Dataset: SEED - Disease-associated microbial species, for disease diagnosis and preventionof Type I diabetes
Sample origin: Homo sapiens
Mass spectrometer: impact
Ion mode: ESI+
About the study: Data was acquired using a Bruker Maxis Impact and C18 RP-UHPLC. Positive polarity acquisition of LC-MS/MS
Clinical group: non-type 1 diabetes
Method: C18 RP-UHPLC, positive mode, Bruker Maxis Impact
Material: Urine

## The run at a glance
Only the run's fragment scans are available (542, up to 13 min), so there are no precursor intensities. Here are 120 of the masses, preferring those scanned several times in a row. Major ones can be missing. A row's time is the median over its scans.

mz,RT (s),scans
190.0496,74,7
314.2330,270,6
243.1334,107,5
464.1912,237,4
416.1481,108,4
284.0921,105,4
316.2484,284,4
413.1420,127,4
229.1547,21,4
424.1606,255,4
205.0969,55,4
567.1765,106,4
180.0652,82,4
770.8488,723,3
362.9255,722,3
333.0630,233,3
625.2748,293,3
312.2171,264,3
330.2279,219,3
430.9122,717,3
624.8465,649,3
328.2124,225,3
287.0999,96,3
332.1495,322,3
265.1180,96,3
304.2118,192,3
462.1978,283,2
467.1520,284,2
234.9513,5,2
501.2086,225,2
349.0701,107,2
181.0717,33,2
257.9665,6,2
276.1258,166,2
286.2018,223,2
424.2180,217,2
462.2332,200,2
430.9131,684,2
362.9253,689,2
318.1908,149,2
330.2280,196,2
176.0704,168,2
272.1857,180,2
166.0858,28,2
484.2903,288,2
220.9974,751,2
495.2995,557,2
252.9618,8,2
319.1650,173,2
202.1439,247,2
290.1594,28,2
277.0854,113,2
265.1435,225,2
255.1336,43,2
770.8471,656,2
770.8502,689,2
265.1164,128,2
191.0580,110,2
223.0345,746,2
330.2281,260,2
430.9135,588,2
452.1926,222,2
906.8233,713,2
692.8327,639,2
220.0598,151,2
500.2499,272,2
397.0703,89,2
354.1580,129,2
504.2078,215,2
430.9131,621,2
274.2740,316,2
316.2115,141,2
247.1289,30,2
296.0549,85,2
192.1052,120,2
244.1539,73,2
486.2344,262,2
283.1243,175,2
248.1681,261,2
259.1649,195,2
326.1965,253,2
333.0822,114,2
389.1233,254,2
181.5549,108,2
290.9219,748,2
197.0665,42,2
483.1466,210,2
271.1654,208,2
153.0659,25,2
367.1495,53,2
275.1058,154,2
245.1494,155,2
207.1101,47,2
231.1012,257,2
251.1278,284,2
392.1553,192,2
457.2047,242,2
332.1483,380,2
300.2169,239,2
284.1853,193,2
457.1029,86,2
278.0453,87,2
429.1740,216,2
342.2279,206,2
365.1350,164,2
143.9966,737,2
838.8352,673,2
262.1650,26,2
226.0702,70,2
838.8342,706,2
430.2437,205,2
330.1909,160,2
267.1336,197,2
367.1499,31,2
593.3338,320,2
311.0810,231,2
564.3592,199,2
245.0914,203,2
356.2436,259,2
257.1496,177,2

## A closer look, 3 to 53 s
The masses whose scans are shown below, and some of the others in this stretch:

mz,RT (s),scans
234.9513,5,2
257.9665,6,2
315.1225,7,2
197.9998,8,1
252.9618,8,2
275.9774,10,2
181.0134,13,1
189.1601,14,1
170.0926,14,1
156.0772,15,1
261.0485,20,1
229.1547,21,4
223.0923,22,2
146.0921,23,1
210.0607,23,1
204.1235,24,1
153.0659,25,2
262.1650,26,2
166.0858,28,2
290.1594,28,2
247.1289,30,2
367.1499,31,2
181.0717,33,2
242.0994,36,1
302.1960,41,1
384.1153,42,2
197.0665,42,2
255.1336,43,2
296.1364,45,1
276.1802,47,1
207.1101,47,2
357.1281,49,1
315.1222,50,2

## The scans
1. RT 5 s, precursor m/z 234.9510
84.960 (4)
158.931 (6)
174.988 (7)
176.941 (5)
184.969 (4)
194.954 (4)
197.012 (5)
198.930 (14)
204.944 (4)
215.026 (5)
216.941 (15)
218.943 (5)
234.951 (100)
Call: Reads as inorganic or metal-containing ion.

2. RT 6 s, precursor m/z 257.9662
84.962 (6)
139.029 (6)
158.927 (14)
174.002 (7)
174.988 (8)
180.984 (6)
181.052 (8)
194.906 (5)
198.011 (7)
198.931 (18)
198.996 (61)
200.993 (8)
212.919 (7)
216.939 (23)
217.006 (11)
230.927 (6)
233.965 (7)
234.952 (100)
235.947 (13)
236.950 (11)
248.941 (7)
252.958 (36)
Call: Reads as inorganic or metal-containing ion.

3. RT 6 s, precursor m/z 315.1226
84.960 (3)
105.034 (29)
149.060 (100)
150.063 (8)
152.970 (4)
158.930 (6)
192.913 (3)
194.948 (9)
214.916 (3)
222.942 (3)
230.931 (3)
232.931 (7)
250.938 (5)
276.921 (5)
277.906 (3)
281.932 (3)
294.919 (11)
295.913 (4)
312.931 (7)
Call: Tentatively Diethylene glycol dibenzoate, O=C(OCCOCCOC(=O)c1ccccc1)c1ccccc1 (C18H18O5, [M+H]+). A better scan would help confirm this.
Structure candidates for C18H18O5 [M+H]+, most likely first: Diethylene glycol dibenzoate, O=C(OCCOCCOC(=O)c1ccccc1)c1ccccc1 0.61; none of these 0.39
Peak formulas, by exact mass: 149.060: C9H9O2+; 105.034: C7H5O+

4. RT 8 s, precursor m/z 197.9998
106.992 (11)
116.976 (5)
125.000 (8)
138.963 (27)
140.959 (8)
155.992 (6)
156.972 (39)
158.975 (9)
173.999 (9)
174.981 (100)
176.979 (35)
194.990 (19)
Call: Reads as inorganic or metal-containing ion.

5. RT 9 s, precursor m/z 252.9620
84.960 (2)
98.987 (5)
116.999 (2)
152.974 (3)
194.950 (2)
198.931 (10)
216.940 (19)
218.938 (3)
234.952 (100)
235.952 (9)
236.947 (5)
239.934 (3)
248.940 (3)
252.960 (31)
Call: Reads as inorganic or metal-containing ion.

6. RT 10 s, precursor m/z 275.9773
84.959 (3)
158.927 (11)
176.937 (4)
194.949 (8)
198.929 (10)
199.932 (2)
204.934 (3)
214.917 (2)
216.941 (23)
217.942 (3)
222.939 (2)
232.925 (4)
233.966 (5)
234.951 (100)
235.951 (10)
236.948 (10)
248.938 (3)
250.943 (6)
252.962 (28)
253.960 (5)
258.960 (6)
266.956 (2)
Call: Reads as inorganic or metal-containing ion.

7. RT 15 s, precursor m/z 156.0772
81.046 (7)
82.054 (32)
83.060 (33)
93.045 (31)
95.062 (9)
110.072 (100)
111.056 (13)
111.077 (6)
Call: Putatively histidine (C6H9N3O2, [M+H]+): [nH]1cncc1CC(N)C(=O)O Stereochemistry is not determined.
Peak formulas, by exact mass: 111.056: C5H7N2O+; 110.072: C5H8N3+ histidine immonium; 93.045: C5H5N2+; 83.060: C4H7N2+ (*Cc1cnc[nH]1); 81.046: C4H5N2+ (*Cc1cnc[nH]1)

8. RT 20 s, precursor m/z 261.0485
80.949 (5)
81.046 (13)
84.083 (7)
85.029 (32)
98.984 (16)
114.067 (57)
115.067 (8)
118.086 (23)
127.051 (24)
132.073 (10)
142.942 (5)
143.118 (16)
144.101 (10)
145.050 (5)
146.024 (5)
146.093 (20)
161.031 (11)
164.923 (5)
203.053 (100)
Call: By mass alone: 85.029 C4H5O2+, 81.046 C4H5N2+.

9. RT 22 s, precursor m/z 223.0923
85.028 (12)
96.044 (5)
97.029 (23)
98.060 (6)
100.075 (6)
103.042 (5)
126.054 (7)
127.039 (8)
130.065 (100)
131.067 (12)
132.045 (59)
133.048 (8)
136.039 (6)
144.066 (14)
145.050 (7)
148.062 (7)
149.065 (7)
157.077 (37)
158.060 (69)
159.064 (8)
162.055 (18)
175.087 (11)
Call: Composition C7H15N2O6+; not identified further. A better scan would help confirm this. Some main peaks are unassigned, so the spectrum may be mixed.

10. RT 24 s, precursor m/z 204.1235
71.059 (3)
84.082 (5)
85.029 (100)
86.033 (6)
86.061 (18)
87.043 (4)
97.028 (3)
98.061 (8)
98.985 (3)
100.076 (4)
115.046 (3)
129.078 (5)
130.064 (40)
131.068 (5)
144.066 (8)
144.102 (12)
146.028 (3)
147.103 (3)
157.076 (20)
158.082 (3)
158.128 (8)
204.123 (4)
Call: Composition C9H18NO4+; not identified further.
Peak formulas, by exact mass: 204.123: C9H18NO4+ (precursor); 144.102: C7H14NO2+; 144.066: C6H10NO3+; 100.076: C5H10NO+; 98.061: C5H8NO+; 86.061: C4H8NO+; 85.029: C4H5O2+; 84.082: C5H10N+

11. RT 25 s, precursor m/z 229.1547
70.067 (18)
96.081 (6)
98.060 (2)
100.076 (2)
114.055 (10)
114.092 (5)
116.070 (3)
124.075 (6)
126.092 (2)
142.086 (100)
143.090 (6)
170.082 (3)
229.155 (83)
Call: Tentatively Tmap, CC(C(=O)N1CCCC1C(=O)[O-])[N+](C)(C)C (C11H21N2O3, [M]+).
Structure candidates, most likely first: Tmap, CC(C(=O)N1CCCC1C(=O)[O-])[N+](C)(C)C as [M]+ 0.69; C[N+](C)(C)CCC(=O)N1CCCC1C(=O)O as [M]+ (in silico) 0.03; none of these 0.28
Peak formulas, by exact mass: 229.155: C11H21N2O3+ (precursor); 142.086: C7H12NO2+; 124.075: C7H10NO+; 114.092: C6H12NO+; 114.055: C5H8NO2+; 96.081: C6H10N+

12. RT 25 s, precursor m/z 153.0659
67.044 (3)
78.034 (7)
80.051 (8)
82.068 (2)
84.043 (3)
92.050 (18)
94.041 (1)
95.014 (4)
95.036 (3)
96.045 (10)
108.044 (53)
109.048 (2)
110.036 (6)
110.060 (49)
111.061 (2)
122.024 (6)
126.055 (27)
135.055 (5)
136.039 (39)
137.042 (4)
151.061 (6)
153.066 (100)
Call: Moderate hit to N1-Methyl-2-pyridone-5-carboxamide, Cn1cc(C(=N)O)ccc1=O; C7H8N2O2 as [M+H]+. The formula is firmer than the structure.
Peak formulas, by exact mass: 136.039: C7H6NO2+; 135.055: C7H7N2O+; 122.024: C6H4NO2+; 110.060: C6H8NO+; 108.044: C6H6NO+; 92.050: C6H6N+; 80.051: C5H6N+; 78.034: C5H4N+

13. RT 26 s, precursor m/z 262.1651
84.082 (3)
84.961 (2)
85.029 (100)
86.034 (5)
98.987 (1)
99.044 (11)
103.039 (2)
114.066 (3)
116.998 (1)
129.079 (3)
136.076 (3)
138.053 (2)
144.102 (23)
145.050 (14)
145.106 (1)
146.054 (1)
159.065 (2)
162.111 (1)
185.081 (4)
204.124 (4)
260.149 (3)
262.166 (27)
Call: acylcarnitine; CAR 5:0;O; C12H23NO5; [M+H]+. Only the carbons, unsaturation and extra oxygens of the chain are known.
Peak formulas, by exact mass: 262.166: C12H24NO5+ (precursor); 185.081: C9H13O4+; 145.050: C6H9O4+; 144.102: C7H14NO2+; 99.044: C5H7O2+; 85.029: C4H5O2+

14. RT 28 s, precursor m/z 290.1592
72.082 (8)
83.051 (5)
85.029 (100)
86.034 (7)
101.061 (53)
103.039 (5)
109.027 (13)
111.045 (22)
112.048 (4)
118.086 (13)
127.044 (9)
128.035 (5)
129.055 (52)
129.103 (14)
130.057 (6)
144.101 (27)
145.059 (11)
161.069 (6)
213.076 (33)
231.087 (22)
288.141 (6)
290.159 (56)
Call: Level 3: CAR 6:1;O2 | C13H23NO6 | [M+H]+. The places of the oxygens and of any double bond are not determined.
Peak formulas, by exact mass: 290.159: C13H24NO6+ (precursor); 231.087: C10H15O6+; 213.076: C10H13O5+; 144.101: C7H14NO2+; 129.055: C6H9O3+; 128.035: C5H6NO3+; 118.086: C5H12NO2+; 111.045: C6H7O2+; 103.039: C4H7O3+; 101.061: C5H9O2+; 85.029: C4H5O2+; 72.082: C4H10N+

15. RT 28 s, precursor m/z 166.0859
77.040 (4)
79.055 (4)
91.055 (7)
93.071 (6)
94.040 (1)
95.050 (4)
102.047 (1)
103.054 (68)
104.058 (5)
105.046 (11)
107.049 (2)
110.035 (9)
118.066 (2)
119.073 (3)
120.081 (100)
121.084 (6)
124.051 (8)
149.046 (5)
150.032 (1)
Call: [M+H]+ of Phenylalanine (C9H11NO2); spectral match. NC(Cc1ccccc1)C(=O)O.
Peak formulas, by exact mass: 120.081: C8H10N+ phenylalanine immonium; 118.066: C8H8N+; 103.054: C8H7+; 95.050: C6H7O+; 93.071: C7H9+ (*Cc1ccccc1); 91.055: C7H7+ benzyl/tropylium; 79.055: C6H7+ (*c1ccccc1)

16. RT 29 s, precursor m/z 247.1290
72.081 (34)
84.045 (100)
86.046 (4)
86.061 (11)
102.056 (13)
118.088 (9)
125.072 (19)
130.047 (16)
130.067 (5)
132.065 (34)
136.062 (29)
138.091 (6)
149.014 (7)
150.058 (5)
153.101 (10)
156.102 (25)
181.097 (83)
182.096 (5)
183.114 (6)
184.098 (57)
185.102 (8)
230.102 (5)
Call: C10H19N2O5+; most likely C10H18N2O5 as [M+H]+. No structure assigned.
Structure candidates for C10H18N2O5 [M+H]+, most likely first: gamma-glutamylvaline, CC(C)C(NC(=O)CCC(N)C(=O)O)C(=O)O 0.23; 2-amino-5-[[(1S)-1-carboxybutyl]amino]-5-oxopentanoic acid, CCCC(NC(=O)CCC(N)C(=O)O)C(=O)O 0.04; none of these 0.73
Peak formulas, by exact mass: 230.102: C10H16NO5+; 184.098: C9H14NO3+; 183.114: C9H15N2O2+; 181.097: C9H13N2O2+; 156.102: C8H14NO2+; 153.101: C8H13N2O+; 138.091: C8H12NO+; 132.065: C5H10NO3+; 125.072: C6H9N2O+; 102.056: C4H8NO2+; 86.061: C4H8NO+; 84.045: C4H6NO+; 72.081: C4H10N+

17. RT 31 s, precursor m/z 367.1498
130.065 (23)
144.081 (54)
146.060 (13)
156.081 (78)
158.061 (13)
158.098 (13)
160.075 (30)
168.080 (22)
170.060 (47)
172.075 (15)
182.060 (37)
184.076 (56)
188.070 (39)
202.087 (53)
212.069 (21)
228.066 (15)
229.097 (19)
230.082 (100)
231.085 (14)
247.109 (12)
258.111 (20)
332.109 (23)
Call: Formula C17H22N2O7, ion [M+H]+. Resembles 1-beta-D-Glucopyranosyl-L-tryptophan (NC(Cc1cn(C2OC(CO)C(O)C(O)C2O)c2ccccc12)C(=O)O) but not peak for peak; possibly an isomer.
Peak formulas, by exact mass: 258.111: C15H16NO3+; 230.082: C13H12NO3+; 229.097: C13H13N2O2+; 202.087: C12H12NO2+; 188.070: C11H10NO2+; 184.076: C12H10NO+; 182.060: C12H8NO+; 170.060: C11H8NO+; 168.080: C12H10N+; 160.075: C10H10NO+; 158.098: C11H12N+; 156.081: C11H10N+; 146.060: C9H8NO+; 144.081: C10H10N+; 130.065: C9H8N+

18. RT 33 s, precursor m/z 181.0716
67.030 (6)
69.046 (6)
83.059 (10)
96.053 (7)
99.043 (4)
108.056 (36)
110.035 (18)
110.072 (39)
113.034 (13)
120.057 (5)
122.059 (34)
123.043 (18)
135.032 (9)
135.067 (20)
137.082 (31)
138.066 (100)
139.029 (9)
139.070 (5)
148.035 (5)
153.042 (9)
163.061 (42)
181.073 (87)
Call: Neutral formula C7H8N4O2 ([M+H]+); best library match Theobromine, SMILES Cn1cnc2c1c(=O)[nH]c(=O)n2C.
Peak formulas, by exact mass: 181.073: C7H9N4O2+ (precursor); 163.061: C7H7N4O+; 138.066: C6H8N3O+; 137.082: C6H9N4+; 135.067: C6H7N4+; 113.034: C4H5N2O2+; 110.072: C5H8N3+; 108.056: C5H6N3+; 67.030: C3H3N2+

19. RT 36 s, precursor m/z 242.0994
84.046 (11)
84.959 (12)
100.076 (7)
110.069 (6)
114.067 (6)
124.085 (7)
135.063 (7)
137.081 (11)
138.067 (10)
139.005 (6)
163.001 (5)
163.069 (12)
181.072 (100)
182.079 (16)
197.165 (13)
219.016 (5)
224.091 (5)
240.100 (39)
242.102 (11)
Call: Tentatively pantothenic acid, CC(C)(CO)C(O)C(=O)NCCC(=O)O (C9H17NO5, [M+Na]+). This ion alone may not settle the call.
Peak formulas, by exact mass: 224.091: C9H15NNaO4+; 182.079: C7H13NNaO3+; 137.081: C5H13O4+; 100.076: C5H10NO+

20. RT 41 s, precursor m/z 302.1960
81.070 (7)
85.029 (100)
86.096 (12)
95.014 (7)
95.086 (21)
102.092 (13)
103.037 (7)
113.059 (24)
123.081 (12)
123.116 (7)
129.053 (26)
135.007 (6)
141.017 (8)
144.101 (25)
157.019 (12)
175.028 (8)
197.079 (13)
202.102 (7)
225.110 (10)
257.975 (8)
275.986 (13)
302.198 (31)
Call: [M+H]+ of CAR 8:1;O, C15H27NO5 (rule-based lipid annotation).
Peak formulas, by exact mass: 302.198: C15H28NO5+ (precursor); 144.101: C7H14NO2+; 141.017: C6H5O4+; 123.116: C9H15+; 123.081: C8H11O+; 113.059: C6H9O2+; 102.092: C5H12NO+; 95.086: C7H11+; 86.096: C5H12N+; 85.029: C4H5O2+; 81.070: C6H9+

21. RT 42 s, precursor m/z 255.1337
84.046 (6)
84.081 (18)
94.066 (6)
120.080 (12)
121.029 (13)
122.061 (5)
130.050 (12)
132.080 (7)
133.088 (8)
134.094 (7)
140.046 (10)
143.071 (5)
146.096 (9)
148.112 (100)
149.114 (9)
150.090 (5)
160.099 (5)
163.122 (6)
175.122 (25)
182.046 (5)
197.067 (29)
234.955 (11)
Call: C12H19N2O4+; most likely C12H18N2O4 as [M+H]+. No structure assigned.
Peak formulas, by exact mass: 175.122: C11H15N2+; 163.122: C10H15N2+; 150.090: C9H12NO+; 148.112: C10H14N+; 146.096: C10H12N+; 143.071: C7H11O3+; 132.080: C9H10N+; 130.050: C5H8NO3+; 122.061: C7H8NO+; 121.029: C7H5O2+; 120.080: C8H10N+; 94.066: C6H8N+; 84.081: C5H10N+

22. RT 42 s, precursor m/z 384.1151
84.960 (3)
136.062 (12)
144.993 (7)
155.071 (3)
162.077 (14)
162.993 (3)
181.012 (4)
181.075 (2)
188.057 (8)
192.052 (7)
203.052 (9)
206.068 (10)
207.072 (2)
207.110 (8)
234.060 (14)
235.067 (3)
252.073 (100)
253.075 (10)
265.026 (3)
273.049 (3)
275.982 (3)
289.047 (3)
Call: [M+H]+ of C14H17N5O8. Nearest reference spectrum S-N6-succinyladenosine, c12ncnc(NC(CC(=O)O)C(=O)O)c1ncn2C1OC(CO)C(O)C1O; the fit is partial, so an isomer is as likely.
Peak formulas, by exact mass: 252.073: C9H10N5O4+; 234.060: C8H12NO7+; 192.052: C7H6N5O2+; 188.057: C8H6N5O+; 136.062: C5H6N5+

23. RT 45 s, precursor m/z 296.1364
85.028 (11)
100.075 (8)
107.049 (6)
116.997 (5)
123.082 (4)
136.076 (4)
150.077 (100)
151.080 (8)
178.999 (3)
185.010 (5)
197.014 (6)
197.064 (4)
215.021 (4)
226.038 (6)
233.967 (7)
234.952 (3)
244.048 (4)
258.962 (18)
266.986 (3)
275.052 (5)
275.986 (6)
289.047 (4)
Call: Losses from the precursor: C6H10O4 to 150.077. By mass alone: 85.028 C4H5O2+.

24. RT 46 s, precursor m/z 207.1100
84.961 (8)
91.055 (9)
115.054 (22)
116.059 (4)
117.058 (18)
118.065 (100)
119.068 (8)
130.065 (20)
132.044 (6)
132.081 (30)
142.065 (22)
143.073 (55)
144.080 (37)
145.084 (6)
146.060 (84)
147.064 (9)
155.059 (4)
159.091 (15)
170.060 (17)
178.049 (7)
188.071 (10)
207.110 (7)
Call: Composition C9H16N2NaO2+; not identified further. This ion alone may not settle the call. Some main peaks are unassigned, so the spectrum may be mixed.

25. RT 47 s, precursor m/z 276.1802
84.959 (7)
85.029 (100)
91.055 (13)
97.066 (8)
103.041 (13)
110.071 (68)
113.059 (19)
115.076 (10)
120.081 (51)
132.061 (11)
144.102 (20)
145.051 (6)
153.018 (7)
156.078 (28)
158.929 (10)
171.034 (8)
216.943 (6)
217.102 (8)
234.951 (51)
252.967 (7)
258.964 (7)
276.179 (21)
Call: Likely the lipid CAR 6:0;O (C13H25NO5, [M+H]+).
Peak formulas, by exact mass: 276.179: C13H26NO5+ (precursor); 145.051: C6H9O4+; 144.102: C7H14NO2+; 120.081: C8H10N+; 115.076: C6H11O2+; 113.059: C6H9O2+; 91.055: C7H7+; 85.029: C4H5O2+

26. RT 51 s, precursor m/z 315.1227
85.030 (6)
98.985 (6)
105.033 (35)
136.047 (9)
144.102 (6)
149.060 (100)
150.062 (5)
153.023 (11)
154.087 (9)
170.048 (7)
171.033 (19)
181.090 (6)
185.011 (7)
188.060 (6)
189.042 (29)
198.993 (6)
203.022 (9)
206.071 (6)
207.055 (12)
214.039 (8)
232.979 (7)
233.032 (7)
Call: C18H19O5+; most likely C18H18O5 as [M+H]+. No structure assigned. A better scan would help confirm this.
Structure candidates for C18H18O5 [M+H]+, most likely first: Diethylene glycol dibenzoate, O=C(OCCOCCOC(=O)c1ccccc1)c1ccccc1 0.32; none of these 0.68
Peak formulas, by exact mass: 149.060: C9H9O2+; 105.033: C7H5O+; 85.030: C4H5O2+

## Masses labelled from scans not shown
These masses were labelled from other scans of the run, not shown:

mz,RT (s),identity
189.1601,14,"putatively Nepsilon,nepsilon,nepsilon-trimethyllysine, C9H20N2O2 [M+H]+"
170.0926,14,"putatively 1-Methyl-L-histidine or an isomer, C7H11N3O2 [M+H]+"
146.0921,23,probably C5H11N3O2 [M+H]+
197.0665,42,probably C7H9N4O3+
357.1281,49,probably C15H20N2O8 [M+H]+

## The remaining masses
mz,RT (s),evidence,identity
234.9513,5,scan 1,probably an inorganic or metal-containing ion
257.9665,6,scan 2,probably an inorganic or metal-containing ion
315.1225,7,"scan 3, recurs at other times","tentatively Diethylene glycol dibenzoate, C18H18O5 [M+H]+, usually a lab contaminant (perhaps background, or a peak's tail)"
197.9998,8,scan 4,probably an inorganic or metal-containing ion
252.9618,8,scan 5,probably an inorganic or metal-containing ion
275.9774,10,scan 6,probably an inorganic or metal-containing ion
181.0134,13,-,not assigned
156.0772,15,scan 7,"putatively histidine, C6H9N3O2 [M+H]+"
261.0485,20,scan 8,not assigned
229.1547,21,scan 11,"tentatively Tmap, C11H21N2O3 [M]+"
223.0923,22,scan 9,probably C7H15N2O6+ (the spectrum may be mixed)
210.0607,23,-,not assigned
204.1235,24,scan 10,C9H18NO4+
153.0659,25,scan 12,"tentatively N1-Methyl-2-pyridone-5-carboxamide or an isomer, C7H8N2O2 [M+H]+"
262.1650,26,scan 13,"CAR 5:0;O, C12H23NO5 [M+H]+"
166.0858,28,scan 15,"putatively Phenylalanine, C9H11NO2 [M+H]+"
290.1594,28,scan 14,"CAR 6:1;O2, C13H23NO6 [M+H]+"
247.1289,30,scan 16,probably C10H18N2O5 [M+H]+
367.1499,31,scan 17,"tentatively 1-beta-D-Glucopyranosyl-L-tryptophan or an isomer, C17H22N2O7 [M+H]+"
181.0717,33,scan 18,"putatively Theobromine, C7H8N4O2 [M+H]+"
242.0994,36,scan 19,"tentatively pantothenic acid, C9H17NO5 [M+Na]+"
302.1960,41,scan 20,"CAR 8:1;O, C15H27NO5 [M+H]+"
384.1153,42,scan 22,"tentatively S-N6-succinyladenosine or an isomer, C14H17N5O8 [M+H]+"
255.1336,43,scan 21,probably C12H18N2O4 [M+H]+
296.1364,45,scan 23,not assigned
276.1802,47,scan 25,"likely CAR 6:0;O, C13H25NO5 [M+H]+"
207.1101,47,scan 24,probably C9H16N2NaO2+ (the spectrum may be mixed)
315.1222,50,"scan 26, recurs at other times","probably C18H18O5 [M+H]+ (perhaps background, or a peak's tail)"